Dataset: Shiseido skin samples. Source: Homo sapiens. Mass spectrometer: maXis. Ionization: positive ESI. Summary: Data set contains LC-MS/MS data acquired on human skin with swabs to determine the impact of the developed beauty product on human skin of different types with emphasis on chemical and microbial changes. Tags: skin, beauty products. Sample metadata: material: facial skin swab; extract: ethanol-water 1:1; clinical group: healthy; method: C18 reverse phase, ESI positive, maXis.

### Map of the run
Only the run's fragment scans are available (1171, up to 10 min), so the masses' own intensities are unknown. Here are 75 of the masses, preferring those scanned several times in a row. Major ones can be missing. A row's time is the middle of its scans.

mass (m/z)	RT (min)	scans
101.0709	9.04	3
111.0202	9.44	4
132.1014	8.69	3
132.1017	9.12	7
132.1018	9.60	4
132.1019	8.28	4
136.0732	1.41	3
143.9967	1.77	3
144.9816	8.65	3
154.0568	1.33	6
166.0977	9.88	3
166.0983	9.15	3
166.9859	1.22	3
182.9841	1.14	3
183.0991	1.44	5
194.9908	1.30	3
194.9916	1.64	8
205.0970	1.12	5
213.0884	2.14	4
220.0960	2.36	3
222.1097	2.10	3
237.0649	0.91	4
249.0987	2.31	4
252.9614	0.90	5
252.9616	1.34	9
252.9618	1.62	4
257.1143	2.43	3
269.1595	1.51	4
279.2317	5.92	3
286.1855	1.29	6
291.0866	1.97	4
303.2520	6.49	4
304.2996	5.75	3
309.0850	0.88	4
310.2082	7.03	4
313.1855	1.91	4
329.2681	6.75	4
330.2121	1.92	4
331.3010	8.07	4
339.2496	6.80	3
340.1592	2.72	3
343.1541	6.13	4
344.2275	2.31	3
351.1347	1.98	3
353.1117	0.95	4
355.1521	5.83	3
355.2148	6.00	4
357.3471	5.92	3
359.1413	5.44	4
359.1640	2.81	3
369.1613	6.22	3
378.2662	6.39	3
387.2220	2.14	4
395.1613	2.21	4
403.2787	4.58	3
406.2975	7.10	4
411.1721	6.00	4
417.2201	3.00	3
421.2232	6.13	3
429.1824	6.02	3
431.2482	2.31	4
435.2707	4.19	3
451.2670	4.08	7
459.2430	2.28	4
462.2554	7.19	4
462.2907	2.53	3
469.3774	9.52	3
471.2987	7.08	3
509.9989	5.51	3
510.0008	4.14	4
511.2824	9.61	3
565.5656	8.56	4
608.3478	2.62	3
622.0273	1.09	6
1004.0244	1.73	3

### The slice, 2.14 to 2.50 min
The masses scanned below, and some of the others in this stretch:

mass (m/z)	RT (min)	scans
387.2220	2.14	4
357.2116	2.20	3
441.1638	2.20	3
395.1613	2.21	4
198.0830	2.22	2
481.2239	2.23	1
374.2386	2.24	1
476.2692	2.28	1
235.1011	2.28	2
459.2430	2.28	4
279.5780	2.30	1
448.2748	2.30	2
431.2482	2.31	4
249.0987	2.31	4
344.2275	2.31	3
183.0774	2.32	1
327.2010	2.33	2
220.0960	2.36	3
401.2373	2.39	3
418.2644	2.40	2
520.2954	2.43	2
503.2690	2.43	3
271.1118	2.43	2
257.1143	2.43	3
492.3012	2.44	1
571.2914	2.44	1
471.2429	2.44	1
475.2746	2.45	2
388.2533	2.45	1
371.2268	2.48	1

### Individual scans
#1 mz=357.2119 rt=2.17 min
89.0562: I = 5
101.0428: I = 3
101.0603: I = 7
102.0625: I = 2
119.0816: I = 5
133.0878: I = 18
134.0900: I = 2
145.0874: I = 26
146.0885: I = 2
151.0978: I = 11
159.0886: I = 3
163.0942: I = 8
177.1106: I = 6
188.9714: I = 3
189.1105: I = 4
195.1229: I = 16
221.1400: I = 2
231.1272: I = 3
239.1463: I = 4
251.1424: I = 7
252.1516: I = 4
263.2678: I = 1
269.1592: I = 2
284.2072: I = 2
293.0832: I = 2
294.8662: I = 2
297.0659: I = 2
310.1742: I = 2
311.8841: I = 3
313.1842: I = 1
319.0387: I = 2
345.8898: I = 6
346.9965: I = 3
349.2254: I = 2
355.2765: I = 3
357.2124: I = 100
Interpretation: Ion formula probably C15H33O9+. This scan alone may not settle the call. Estimated probability 0.79.
Assigned peaks: 101.0603 = C5H9O2+; 133.0878 = C6H13O3+; 145.0874 = C7H13O3+; 151.0978 = C6H15O4+; 177.1106 = C8H17O4+ loss of C7H16O5; 189.1105 = C9H17O4+; 195.1229 = C8H19O5+ loss of C7H14O4; 221.1400 = C10H21O5+ loss of C5H12O4; 269.1592 = C11H25O7+ loss of C4H8O2; 313.1842 = C13H29O8+ loss of C2H4O; 357.2124 = C15H33O9+ precursor
Chance of each structure for C15H32O9 [M+H]+: OCCOCCOCC(COCCOCCO)OCCOCCO 0.15; 1,3-bis[2-[2-(2-hydroxyethoxy)ethoxy]ethoxy]propan-2-ol, OCCOCCOCCOCC(O)COCCOCCOCCO 0.14; OCCOCCOCC(COCCO)(COCCO)COCCO 0.09; OCCOCCOCCOCCOCCOCCOCC(O)CO 0.06; COC(O)COCCOCCOCCOCCOCCOCCO 0.03; not listed 0.53

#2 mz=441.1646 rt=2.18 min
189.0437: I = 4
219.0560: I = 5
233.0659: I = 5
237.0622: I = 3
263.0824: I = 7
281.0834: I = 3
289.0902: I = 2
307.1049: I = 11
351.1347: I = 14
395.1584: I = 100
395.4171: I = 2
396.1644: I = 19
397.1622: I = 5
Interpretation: Mass differences fit CH2O2 to 395.1584. Candidate ion formulas, none certain: C23H25N2O7+, score 0.55. If right, neutral C23H24N2O7, [M+H]+. Under C23H25N2O7+: fragment formulas: 395.1584 C22H23N2O5+, 351.1347 C20H19N2O4+, 263.0824 C16H11N2O2+, 233.0659 C9H13O7+.

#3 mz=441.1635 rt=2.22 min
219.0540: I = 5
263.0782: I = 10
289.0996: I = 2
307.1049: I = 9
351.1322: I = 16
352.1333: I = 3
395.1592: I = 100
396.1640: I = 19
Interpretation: Mass differences fit CH2O2 to 395.1592. Candidate ion formulas, none certain: C23H25N2O7+, score 0.61; C21H26N2NaO7+, score 0.09. If right, neutral C23H24N2O7, [M+H]+. Under C23H25N2O7+: fragment formulas: 395.1592 C22H23N2O5+, 351.1322 C20H19N2O4+.

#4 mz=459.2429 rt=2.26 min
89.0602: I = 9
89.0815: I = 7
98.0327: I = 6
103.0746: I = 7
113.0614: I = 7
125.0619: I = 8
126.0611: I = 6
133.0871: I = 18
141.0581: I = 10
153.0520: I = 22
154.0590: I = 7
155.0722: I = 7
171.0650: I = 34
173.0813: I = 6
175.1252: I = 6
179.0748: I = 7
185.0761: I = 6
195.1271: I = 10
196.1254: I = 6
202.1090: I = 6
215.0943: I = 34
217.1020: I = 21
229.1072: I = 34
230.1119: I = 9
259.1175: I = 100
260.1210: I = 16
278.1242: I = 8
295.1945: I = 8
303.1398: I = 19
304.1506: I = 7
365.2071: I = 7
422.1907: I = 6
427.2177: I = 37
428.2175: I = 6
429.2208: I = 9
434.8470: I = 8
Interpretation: Mass differences fit CH4O to 427.2177. Fragments with one fitting formula: 113.0614 C6H9O2+, 89.0602 C4H9O2+.

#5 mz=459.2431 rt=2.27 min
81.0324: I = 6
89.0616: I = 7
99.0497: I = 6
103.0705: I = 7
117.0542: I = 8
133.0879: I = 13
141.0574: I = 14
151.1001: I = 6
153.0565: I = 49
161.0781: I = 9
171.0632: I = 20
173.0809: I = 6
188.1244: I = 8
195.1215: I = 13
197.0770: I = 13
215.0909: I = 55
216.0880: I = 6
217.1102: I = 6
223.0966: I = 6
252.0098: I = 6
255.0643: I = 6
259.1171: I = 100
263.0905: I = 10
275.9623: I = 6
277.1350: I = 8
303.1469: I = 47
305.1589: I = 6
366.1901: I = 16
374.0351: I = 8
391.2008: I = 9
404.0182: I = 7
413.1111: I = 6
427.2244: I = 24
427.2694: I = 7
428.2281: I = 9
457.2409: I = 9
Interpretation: Fragments with one fitting formula: 117.0542 C5H9O3+, 89.0616 C4H9O2+.

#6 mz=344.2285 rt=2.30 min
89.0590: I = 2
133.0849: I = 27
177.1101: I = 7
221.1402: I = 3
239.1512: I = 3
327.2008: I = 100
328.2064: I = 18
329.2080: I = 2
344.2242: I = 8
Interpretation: Ion formula probably C14H34NO8+. Another ion of the same compound would help confirm this. Estimated probability 0.83.
Assigned peaks: 133.0849 = C6H13O3+; 327.2008 = C14H31O8+ loss of NH3; 344.2242 = C14H34NO8+ precursor

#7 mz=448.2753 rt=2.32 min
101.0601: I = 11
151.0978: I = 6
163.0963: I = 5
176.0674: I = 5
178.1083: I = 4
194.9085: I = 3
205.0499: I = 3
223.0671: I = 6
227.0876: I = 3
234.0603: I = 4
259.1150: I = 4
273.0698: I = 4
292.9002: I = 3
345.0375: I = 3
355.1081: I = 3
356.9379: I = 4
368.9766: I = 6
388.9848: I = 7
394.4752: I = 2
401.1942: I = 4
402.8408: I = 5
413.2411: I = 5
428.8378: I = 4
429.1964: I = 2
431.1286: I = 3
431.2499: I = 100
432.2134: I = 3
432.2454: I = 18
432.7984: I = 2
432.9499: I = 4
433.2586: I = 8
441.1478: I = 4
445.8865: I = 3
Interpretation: Mass differences fit NH3 to 431.2499.

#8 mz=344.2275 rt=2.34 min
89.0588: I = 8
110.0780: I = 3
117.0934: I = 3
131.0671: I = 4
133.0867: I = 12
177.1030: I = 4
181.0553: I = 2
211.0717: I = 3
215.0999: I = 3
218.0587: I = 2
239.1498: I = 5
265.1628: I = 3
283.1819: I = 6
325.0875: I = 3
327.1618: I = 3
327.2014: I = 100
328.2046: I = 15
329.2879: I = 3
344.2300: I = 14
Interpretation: [M+NH4]+ of C14H30O8; a weak lead is heptaethylene glycol, OCCOCCOCCOCCOCCOCCOCCO or something close to it. Another ion of the same compound would help confirm this. Estimated probability 0.53.
Assigned peaks: 89.0588 = C4H9O2+; 133.0867 = C6H13O3+; 239.1498 = C10H23O6+ loss of C4H11NO2; 327.2014 = C14H31O8+ loss of NH3; 344.2300 = C14H34NO8+ precursor

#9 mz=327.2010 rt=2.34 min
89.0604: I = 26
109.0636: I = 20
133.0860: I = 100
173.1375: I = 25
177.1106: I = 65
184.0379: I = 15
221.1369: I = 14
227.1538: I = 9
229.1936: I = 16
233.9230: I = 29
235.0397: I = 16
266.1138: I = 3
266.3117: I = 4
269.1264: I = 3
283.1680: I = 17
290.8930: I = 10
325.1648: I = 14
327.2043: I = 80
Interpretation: Appears at about the same time as scan 8, and the two masses fit one molecule, C14H30O8, as [M+NH4]+ there and [M+H]+ here. From this scan alone: Fragments with one fitting formula: 89.0604 C4H9O2+. Often a marker: 89.0604 (polyethylene glycol unit); isomers are possible. Candidate ion formulas, none certain: C14H31O8+, score 0.23.

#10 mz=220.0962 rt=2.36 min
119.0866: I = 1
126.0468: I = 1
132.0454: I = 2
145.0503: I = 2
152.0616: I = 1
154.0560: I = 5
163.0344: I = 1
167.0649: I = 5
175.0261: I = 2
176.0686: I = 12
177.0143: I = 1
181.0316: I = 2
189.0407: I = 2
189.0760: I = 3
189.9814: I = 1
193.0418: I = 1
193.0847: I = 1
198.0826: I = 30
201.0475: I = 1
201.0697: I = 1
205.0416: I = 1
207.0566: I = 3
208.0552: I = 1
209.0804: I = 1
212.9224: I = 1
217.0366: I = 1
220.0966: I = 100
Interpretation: Ion formula probably C12H14NO3+. This scan alone may not settle the call.

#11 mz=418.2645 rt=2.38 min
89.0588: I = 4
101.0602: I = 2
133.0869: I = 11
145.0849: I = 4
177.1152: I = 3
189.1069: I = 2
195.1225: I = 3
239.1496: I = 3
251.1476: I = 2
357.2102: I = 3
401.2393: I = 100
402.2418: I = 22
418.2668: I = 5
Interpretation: Ion C17H40NO10+, likely [M+NH4]+ of C17H36O10; structure open. Estimated probability 0.86. Class: Glycerolipids.
Assigned peaks: 89.0588 = C4H9O2+; 133.0869 = C6H13O3+; 145.0849 = C7H13O3+; 401.2393 = C17H37O10+ loss of NH3; 418.2668 = C17H40NO10+ precursor
Chance of each structure for C17H36O10 [M+NH4]+: OCCOCCOCCOCCOCC(O)COCCOCCOCCO (in silico) 0.06; OCCOCCOCCOCCOCCOCC(O)COCCOCCO (in silico) 0.05; not listed 0.89

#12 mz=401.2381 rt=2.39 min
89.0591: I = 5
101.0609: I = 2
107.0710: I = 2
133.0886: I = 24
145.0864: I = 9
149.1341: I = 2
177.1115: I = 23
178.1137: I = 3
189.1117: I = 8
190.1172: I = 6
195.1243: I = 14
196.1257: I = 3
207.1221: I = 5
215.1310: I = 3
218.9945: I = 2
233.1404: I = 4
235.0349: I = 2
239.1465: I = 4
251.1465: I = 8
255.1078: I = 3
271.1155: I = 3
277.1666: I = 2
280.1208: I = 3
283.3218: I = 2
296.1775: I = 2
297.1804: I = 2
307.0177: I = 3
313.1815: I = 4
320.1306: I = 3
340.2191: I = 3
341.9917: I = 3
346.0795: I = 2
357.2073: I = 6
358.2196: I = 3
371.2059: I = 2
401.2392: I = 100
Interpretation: Appears at about the same time as scan 11, and together they fit one molecule, C17H36O10, as [M+NH4]+ there and [M+H]+ here. That would make the ion C17H37O10+.
Assigned peaks: 89.0591 = C4H9O2+; 101.0609 = C5H9O2+; 107.0710 = C4H11O3+; 145.0864 = C7H13O3+; 149.1341 = C11H17+; 177.1115 = C8H17O4+; 189.1117 = C9H17O4+; 195.1243 = C8H19O5+; 207.1221 = C9H19O5+ loss of C8H18O5; 239.1465 = C10H23O6+ loss of C7H14O4; 251.1465 = C11H23O6+ loss of C6H14O4; 255.1078 = C9H19O8+ loss of C8H18O2; 401.2392 = C17H37O10+ precursor

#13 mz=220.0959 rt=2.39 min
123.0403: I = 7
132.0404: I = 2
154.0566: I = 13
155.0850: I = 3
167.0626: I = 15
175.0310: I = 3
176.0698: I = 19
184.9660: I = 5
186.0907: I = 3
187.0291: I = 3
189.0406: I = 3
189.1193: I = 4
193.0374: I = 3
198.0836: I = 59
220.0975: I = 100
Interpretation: Ion formula probably C12H14NO3+. This scan alone may not settle the call.

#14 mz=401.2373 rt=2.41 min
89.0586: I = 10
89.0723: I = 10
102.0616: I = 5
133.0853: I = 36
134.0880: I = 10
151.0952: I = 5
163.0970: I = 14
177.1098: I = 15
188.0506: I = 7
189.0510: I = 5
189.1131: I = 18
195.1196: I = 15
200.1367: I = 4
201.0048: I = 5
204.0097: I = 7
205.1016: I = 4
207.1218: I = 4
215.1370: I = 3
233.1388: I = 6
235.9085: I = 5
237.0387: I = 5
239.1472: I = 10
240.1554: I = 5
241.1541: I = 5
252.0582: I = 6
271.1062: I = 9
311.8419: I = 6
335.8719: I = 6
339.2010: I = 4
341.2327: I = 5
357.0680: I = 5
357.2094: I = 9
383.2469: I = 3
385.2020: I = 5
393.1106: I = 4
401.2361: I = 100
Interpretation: Comes out with scan 11, and together they fit one molecule, C17H36O10, as [M+NH4]+ there and [M+H]+ here. That would make the ion C17H37O10+.

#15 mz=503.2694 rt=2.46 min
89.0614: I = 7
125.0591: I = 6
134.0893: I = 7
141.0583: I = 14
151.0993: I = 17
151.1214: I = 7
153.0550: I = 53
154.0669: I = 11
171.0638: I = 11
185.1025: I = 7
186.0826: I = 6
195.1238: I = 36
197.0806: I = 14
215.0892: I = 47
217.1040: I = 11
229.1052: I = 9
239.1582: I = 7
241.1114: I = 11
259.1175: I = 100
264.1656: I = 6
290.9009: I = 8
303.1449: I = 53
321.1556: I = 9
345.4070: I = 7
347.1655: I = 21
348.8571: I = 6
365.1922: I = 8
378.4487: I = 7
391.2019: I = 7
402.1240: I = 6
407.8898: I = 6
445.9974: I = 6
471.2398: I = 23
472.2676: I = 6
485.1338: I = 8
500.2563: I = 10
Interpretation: Mass differences fit CH4O to 471.2398. Fragments with one fitting formula: 89.0614 C4H9O2+.

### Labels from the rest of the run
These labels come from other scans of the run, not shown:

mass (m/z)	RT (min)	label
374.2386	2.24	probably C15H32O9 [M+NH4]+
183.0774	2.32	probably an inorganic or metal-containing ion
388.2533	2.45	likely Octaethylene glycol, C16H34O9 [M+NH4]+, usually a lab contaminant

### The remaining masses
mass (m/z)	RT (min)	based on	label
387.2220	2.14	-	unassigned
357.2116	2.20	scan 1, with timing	probably [M+H]+ of the molecule that gives 374.2386 (C15H32O9)
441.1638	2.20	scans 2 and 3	unassigned
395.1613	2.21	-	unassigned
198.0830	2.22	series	probably a PEG-type polymer or detergent, in a series 44.026 Da apart in neutral mass
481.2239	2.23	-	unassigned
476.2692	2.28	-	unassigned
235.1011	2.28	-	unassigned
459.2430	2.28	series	probably a PEG-type polymer or detergent, in a series 44.026 Da apart in neutral mass
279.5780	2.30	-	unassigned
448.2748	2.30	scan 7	unassigned
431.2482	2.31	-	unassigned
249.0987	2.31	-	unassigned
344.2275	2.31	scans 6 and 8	tentatively heptaethylene glycol or an isomer, C14H30O8 [M+NH4]+, usually a lab contaminant
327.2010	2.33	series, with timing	probably [M+H]+ of the molecule that gives 344.2275 (tentatively heptaethylene glycol or an isomer), usually a lab contaminant
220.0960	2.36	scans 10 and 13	tentatively C12H14NO3+, in a PEG-type series, so probably a contaminant
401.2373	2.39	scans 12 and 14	probably C17H36O10 [M+H]+
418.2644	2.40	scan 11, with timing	probably [M+NH4]+ of the molecule that gives 401.2373 (C17H36O10)
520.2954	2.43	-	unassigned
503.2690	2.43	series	probably a PEG-type polymer or detergent, in a series 44.026 Da apart in neutral mass
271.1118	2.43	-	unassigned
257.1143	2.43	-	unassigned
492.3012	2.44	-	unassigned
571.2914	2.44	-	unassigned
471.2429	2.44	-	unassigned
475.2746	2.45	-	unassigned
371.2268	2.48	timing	probably [M+H]+ of the molecule that gives 388.2533 (likely Octaethylene glycol), usually a lab contaminant

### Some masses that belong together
- At 2.24 min, 2 masses probably come from one molecule, C15H32O9: 374.2386 [M+NH4]+ and 357.2116 [M+H]+.
- At 2.31 min, 2 masses probably come from one molecule, tentatively heptaethylene glycol or an isomer (C14H30O8), usually a lab contaminant: 344.2275 [M+NH4]+ and 327.2010 [M+H]+.
- At 2.39 min, 2 masses probably come from one molecule, C17H36O10: 401.2373 [M+H]+ and 418.2644 [M+NH4]+.
- At 2.45 min, 2 masses probably come from one molecule, likely Octaethylene glycol (C16H34O9), usually a lab contaminant: 388.2533 [M+NH4]+ and 371.2268 [M+H]+.